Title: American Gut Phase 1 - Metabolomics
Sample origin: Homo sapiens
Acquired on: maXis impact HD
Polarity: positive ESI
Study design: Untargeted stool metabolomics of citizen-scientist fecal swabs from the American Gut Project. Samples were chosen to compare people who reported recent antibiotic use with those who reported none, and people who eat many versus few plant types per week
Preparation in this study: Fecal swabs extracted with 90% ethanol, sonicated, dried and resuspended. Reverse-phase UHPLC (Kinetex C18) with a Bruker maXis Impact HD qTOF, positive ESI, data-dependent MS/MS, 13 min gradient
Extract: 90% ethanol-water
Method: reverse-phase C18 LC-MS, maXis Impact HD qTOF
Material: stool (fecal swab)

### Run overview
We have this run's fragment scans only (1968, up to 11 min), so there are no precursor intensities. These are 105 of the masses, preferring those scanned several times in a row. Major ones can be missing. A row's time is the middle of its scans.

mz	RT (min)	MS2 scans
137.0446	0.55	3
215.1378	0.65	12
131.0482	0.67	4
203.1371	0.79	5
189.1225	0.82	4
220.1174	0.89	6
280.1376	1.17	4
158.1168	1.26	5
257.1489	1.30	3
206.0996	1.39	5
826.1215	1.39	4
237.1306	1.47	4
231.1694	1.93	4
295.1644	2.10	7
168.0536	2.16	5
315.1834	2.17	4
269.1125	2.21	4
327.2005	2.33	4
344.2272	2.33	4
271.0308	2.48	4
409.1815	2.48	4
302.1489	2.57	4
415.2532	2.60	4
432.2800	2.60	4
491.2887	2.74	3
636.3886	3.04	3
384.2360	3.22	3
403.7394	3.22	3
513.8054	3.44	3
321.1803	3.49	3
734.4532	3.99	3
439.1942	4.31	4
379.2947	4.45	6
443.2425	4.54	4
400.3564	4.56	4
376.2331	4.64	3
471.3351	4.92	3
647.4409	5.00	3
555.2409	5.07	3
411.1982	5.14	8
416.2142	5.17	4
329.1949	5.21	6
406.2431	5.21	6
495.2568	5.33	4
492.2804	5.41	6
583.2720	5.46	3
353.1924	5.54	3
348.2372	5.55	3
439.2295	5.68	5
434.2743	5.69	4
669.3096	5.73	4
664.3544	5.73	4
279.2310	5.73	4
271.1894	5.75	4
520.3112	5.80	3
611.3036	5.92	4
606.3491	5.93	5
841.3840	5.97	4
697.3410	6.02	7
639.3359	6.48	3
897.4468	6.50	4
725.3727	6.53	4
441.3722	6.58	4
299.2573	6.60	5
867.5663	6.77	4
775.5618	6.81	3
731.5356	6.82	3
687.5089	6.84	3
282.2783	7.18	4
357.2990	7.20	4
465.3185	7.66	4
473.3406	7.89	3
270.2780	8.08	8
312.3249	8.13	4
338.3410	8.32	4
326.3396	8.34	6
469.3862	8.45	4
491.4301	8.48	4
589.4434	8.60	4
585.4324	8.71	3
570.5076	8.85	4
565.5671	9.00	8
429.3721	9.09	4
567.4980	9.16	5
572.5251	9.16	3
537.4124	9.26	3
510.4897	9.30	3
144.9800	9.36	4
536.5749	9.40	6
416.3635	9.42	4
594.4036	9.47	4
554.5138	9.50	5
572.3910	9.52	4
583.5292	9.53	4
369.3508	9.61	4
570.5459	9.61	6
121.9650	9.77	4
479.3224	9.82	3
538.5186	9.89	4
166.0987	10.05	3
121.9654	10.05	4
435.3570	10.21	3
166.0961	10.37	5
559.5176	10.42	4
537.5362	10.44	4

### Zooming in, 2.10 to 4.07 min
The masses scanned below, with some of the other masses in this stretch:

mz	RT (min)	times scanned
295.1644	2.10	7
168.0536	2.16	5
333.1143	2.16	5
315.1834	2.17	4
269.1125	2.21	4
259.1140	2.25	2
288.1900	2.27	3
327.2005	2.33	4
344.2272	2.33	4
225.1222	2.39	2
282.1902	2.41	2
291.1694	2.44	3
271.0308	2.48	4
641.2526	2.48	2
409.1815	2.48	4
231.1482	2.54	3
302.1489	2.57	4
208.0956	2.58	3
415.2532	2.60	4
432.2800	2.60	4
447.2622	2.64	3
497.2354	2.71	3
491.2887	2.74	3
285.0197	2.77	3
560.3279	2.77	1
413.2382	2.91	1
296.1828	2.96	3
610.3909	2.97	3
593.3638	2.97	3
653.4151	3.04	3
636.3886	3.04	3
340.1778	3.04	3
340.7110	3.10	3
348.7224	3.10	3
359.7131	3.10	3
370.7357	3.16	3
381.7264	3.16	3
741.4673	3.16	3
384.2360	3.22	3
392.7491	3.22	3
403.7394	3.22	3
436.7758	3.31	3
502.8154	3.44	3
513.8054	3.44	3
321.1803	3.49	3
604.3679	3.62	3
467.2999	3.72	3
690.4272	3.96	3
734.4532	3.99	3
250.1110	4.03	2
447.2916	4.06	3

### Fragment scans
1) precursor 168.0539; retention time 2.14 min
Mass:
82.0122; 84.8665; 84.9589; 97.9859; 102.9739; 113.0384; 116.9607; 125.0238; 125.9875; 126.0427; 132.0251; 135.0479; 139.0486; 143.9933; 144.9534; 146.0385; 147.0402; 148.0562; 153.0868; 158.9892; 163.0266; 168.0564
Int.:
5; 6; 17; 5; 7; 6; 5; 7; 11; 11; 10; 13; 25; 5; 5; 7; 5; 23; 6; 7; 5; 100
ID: Neutral losses: C2H2O to 126.0427. Low-mass fragments fit 125.0238 C6H5O3+, 113.0384 C9H5+.

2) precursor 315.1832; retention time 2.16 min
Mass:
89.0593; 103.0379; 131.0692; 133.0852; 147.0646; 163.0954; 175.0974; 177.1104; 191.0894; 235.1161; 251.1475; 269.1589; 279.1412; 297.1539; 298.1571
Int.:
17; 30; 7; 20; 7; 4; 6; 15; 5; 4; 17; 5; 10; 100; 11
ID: Likely magnesium adduct ion: MgC15H31O3S+. Estimated probability 0.50.

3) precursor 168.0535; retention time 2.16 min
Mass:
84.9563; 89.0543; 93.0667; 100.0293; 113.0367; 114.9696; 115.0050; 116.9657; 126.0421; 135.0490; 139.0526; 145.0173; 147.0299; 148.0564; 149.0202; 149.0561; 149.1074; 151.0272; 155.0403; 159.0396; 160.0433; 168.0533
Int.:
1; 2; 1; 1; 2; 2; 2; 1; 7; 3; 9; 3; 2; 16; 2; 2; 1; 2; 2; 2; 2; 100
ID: Neutral losses: NH3 to 151.0272, C2H2O to 126.0421.

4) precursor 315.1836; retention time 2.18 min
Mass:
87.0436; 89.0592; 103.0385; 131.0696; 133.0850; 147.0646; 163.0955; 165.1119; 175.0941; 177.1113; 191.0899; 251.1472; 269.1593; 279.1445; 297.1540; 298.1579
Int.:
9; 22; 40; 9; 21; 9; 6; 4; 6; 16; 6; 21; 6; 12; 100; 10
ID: Likely magnesium adduct ion: MgC15H31O3S+. Estimated probability 0.50.

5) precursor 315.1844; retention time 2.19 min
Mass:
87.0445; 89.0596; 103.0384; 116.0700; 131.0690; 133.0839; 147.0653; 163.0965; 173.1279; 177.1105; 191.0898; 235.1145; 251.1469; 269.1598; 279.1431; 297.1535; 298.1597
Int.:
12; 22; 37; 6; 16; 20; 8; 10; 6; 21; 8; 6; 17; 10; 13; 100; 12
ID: Likely magnesium adduct ion: MgC15H31O3S+. Estimated probability 0.50.

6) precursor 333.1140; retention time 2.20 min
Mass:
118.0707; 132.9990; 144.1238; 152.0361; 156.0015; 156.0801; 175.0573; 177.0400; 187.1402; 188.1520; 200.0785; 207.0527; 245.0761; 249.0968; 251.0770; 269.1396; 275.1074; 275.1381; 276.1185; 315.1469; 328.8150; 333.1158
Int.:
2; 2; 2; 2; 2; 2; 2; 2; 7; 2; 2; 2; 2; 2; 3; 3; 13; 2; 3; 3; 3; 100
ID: Unknown.

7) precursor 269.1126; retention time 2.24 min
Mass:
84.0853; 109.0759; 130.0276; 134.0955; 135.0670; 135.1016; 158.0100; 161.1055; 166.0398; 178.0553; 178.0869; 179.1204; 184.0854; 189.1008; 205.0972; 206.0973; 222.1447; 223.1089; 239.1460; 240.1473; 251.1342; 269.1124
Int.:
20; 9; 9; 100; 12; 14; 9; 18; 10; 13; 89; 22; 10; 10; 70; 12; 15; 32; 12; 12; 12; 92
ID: Ion C12H17N2O5+, likely [M+H]+ of C12H16N2O5; structure open.

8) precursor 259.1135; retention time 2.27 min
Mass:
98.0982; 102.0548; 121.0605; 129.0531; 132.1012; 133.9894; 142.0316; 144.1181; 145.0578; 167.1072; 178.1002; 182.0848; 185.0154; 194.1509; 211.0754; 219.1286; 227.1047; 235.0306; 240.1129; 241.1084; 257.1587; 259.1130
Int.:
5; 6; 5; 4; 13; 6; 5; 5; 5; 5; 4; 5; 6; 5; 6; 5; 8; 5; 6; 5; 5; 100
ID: No annotation.

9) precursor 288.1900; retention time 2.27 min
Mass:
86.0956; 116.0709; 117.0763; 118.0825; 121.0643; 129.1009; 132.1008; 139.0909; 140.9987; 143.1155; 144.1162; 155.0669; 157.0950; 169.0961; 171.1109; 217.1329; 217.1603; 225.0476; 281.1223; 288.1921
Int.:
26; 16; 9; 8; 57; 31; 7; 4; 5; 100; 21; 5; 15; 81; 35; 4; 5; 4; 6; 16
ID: Ion C13H26N3O4+, likely [M+H]+ of C13H25N3O4; structure open. Estimated probability 0.84.
Candidates for C13H25N3O4 [M+H]+, with the chance of each: Gly-Ile-Val, CCC(C)C(NC(=O)CN)C(=O)NC(C(=O)O)C(C)C 14%; Leu-Gly-Val, CC(C)CC(N)C(=O)NCC(=O)NC(C(=O)O)C(C)C 13%; Gly-Leu-Val, CC(C)CC(NC(=O)CN)C(=O)NC(C(=O)O)C(C)C 8%; something else 65%
Annotated peaks: 86.0956 C5H12N+; 116.0709 C5H10NO2+; 121.0643 C8H9O+; 129.1009 C6H13N2O+; 132.1008 C6H14NO2+; 169.0961 C8H13N2O2+; 171.1109 C8H15N2O2+; 217.1329 C13H17N2O+; 288.1921 precursor

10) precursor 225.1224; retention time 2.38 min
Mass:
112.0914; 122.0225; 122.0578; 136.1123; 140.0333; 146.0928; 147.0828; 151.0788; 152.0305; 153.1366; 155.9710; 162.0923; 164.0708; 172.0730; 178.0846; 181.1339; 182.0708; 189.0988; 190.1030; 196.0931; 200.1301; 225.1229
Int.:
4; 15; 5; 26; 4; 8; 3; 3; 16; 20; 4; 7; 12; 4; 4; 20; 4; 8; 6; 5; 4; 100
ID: Ion C11H17N2O3+, likely [M+H]+ of C11H16N2O3; structure open.

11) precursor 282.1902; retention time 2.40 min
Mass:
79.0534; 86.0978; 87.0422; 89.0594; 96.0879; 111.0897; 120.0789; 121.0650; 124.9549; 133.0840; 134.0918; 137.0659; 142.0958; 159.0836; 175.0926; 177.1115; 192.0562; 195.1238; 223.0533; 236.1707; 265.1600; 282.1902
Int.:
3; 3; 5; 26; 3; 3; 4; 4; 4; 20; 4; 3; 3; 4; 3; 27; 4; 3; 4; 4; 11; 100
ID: Composition C12H28NO6+; not identified further. A better scan would help confirm this.

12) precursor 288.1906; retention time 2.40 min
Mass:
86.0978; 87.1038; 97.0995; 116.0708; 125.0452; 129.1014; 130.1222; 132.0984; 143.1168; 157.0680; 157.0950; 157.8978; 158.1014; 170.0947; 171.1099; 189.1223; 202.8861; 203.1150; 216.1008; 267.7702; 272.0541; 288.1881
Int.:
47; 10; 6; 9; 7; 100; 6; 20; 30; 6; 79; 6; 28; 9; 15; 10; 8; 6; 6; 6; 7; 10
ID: Tentative composition C13H26N3O4+. A better scan would help confirm this.

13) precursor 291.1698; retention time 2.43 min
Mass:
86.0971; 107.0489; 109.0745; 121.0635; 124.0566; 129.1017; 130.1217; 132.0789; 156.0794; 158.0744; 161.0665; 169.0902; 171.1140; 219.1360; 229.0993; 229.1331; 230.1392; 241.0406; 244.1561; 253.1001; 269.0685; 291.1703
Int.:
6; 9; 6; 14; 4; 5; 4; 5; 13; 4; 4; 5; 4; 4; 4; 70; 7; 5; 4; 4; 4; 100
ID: Tentative composition C16H23N2O3+. Estimated probability 0.61.
Candidates for C16H22N2O3 [M+H]+, with the chance of each: 3-hydroxy-3-(2-hydroxypropyl)-1-piperidin-4-ylindol-2-one, CC(O)CC1(O)C(=O)N(C2CCNCC2)c2ccccc21 19%; something else 81%
Annotated peaks: 86.0971 C5H12N+; 107.0489 C7H7O+; 109.0745 C6H9N2+; 121.0635 C8H9O+; 129.1017 C6H13N2O+; 130.1217 C7H16NO+; 156.0794 C11H10N+; 219.1360 C14H19O2+; 229.1331 C14H17N2O+; 291.1703 precursor

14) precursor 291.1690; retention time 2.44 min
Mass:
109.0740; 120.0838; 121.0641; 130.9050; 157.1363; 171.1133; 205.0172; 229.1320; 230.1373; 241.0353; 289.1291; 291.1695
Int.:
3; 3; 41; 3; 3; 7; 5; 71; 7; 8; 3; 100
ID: Tentative composition C16H23N2O3+. Another ion of the same compound would help confirm this. Estimated probability 0.53.
Annotated peaks: 121.0641 C8H9O+; 229.1320 C14H17N2O+; 291.1695 precursor

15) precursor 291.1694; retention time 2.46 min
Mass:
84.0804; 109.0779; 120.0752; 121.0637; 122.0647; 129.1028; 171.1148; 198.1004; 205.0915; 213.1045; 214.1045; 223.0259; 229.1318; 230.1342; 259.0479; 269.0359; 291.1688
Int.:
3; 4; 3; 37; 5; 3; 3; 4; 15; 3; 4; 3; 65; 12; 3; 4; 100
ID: Tentative composition C16H23N2O3+. Another ion of the same compound would help confirm this. Estimated probability 0.67.
Annotated peaks: 84.0804 C5H10N+; 121.0637 C8H9O+; 129.1028 C6H13N2O+; 171.1148 C13H15+; 229.1318 C14H17N2O+; 291.1688 precursor

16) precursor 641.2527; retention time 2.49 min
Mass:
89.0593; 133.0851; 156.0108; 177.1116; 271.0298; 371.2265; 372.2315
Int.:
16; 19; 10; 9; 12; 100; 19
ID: Tentative formulas, best first: C29H41N2O14+ 0.11. Low-mass fragments fit 89.0593 C4H9O2+.

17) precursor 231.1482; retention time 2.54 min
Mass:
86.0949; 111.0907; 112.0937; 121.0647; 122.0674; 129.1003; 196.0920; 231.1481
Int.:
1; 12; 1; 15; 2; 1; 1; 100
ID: Tentative composition C14H19N2O+. Estimated probability 0.53.
Annotated peaks: 86.0949 C5H12N+; 111.0907 C6H11N2+; 121.0647 C8H9O+; 231.1481 precursor

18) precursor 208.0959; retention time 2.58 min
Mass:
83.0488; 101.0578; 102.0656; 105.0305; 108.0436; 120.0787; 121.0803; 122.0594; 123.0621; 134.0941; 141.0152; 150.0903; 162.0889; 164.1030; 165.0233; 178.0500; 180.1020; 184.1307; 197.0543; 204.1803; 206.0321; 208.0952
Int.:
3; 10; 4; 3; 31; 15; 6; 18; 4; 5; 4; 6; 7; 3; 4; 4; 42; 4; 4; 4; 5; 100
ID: Composition C11H14NO3+; not identified further. Estimated probability 1.00.
Annotated peaks: 83.0488 C5H7O+; 108.0436 C6H6NO+; 122.0594 C7H8NO+; 150.0903 C9H12NO+; 178.0500 C9H8NO3+; 180.1020 C10H14NO2+; 208.0952 precursor

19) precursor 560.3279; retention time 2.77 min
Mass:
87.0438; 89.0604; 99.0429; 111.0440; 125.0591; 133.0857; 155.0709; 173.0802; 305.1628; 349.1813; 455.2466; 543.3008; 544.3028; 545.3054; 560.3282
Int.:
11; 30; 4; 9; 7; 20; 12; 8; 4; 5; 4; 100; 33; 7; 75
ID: Ion C24H50NO13+, likely [M+NH4]+ of C24H46O13; structure open. Estimated probability 0.94.
Annotated peaks: 87.0438 C4H7O2+; 89.0604 C4H9O2+; 99.0429 C5H7O2+; 111.0440 C6H7O2+; 125.0591 C7H9O2+; 133.0857 C6H13O3+; 173.0802 C8H13O4+; 455.2466 C20H39O11+; 543.3008 C24H47O13+; 560.3282 precursor

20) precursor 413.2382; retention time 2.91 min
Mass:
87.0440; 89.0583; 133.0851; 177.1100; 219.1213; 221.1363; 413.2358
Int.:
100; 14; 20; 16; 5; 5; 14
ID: Ion C18H37O10+, likely [M+H]+ of C18H36O10; structure open. Estimated probability 0.92.
Candidates for C18H36O10 [M+H]+, with the chance of each: CC(=O)OCCOCCOCCOCCOCCOCCOCCOCCO (in silico) 15%; OCCOCCOCCOC=COCCOCCOCCOCCOCCO 8%; COC(=O)CCOCCOCCOCCOCCOCCOCCOCCO 7%; something else 70%
Annotated peaks: 87.0440 C4H7O2+; 89.0583 C4H9O2+; 133.0851 C6H13O3+; 177.1100 C8H17O4+; 219.1213 C10H19O5+; 221.1363 C10H21O5+; 413.2358 precursor

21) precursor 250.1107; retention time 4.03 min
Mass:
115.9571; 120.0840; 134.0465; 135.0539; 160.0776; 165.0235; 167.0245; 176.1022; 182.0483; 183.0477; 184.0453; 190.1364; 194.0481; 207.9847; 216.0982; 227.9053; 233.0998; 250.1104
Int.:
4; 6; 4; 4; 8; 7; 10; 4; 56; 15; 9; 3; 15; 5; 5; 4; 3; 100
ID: Ion C11H16N5S+, likely [M+H]+ of C11H15N5S; structure open. Estimated probability 0.93. Likely class: Imidazopyrimidines.
Candidates for C11H15N5S [M+H]+, with the chance of each: N-(3-methylbut-2-enyl)-2-methylsulfanyl-7H-purin-6-amine, CSc1nc(NCC=C(C)C)c2[nH]cnc2n1 34%; something else 66%
Annotated peaks: 134.0465 C5H4N5+; 167.0245 C5H5N5S+•; 182.0483 C6H8N5S+; 194.0481 C7H8N5S+; 250.1104 precursor

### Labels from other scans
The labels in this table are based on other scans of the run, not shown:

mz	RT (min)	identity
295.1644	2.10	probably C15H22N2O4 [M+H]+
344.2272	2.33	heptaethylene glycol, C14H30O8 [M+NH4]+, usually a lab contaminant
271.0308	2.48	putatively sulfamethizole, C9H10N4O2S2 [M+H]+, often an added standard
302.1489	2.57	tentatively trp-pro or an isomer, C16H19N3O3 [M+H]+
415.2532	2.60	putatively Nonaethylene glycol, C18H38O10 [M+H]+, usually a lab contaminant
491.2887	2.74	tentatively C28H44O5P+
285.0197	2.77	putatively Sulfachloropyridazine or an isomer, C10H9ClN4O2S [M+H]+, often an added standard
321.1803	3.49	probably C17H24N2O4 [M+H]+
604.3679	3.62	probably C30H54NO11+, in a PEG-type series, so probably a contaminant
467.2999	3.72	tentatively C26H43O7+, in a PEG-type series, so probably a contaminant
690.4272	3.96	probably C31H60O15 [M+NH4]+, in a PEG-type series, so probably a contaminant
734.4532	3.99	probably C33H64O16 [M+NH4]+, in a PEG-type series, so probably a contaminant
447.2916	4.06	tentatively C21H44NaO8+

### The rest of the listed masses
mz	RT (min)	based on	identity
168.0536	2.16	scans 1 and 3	unknown
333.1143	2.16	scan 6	unknown
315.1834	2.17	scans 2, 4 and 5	probably a magnesium adduct ion
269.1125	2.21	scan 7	probably C12H16N2O5 [M+H]+
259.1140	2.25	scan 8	unknown
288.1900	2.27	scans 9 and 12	probably C13H25N3O4 [M+H]+
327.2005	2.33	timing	probably [M+H]+ of the molecule that gives 344.2272 (heptaethylene glycol), usually a lab contaminant
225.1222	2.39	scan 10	probably C11H16N2O3 [M+H]+
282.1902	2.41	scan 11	probably C12H28NO6+
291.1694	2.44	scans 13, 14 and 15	tentatively C16H23N2O3+
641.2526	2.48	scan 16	unknown
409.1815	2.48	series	probably a PEG-type polymer or detergent, one of a series with steps of C2H4O
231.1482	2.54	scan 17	tentatively C14H19N2O+
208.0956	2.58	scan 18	C11H14NO3+
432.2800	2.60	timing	probably [M+NH4]+ of the molecule that gives 415.2532 (putatively Nonaethylene glycol), usually a lab contaminant
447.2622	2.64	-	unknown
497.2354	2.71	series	probably a PEG-type polymer or detergent, one of a series with steps of C2H4O
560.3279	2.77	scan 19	probably C24H46O13 [M+NH4]+, in a PEG-type series, so probably a contaminant
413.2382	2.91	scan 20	probably C18H36O10 [M+H]+, in a PEG-type series, so probably a contaminant
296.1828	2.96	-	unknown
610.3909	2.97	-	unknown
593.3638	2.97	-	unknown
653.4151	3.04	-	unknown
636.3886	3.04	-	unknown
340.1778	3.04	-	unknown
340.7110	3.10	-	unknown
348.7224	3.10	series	probably a PEG-type polymer or detergent, one of a series with steps of C2H4O
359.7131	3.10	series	probably a PEG-type polymer or detergent, one of a series with steps of C2H4O
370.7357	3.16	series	probably a PEG-type polymer or detergent, one of a series with steps of C2H4O
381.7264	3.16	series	probably a PEG-type polymer or detergent, one of a series with steps of C2H4O
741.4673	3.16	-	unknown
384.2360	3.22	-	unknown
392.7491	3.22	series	probably a PEG-type polymer or detergent, one of a series with steps of C2H4O
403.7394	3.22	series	probably a PEG-type polymer or detergent, one of a series with steps of C2H4O
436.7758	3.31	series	probably a PEG-type polymer or detergent, one of a series with steps of C2H4O
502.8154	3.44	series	probably a PEG-type polymer or detergent, one of a series with steps of C2H4O
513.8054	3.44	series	probably a PEG-type polymer or detergent, one of a series with steps of C2H4O
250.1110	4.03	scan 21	probably C11H15N5S [M+H]+

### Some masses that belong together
- At 2.33 min, 2 masses probably come from one molecule, heptaethylene glycol (C14H30O8), usually a lab contaminant: 344.2272 [M+NH4]+ and 327.2005 [M+H]+.
- At 2.60 min, 2 masses probably come from one molecule, putatively Nonaethylene glycol (C18H38O10), usually a lab contaminant: 415.2532 [M+H]+ and 432.2800 [M+NH4]+.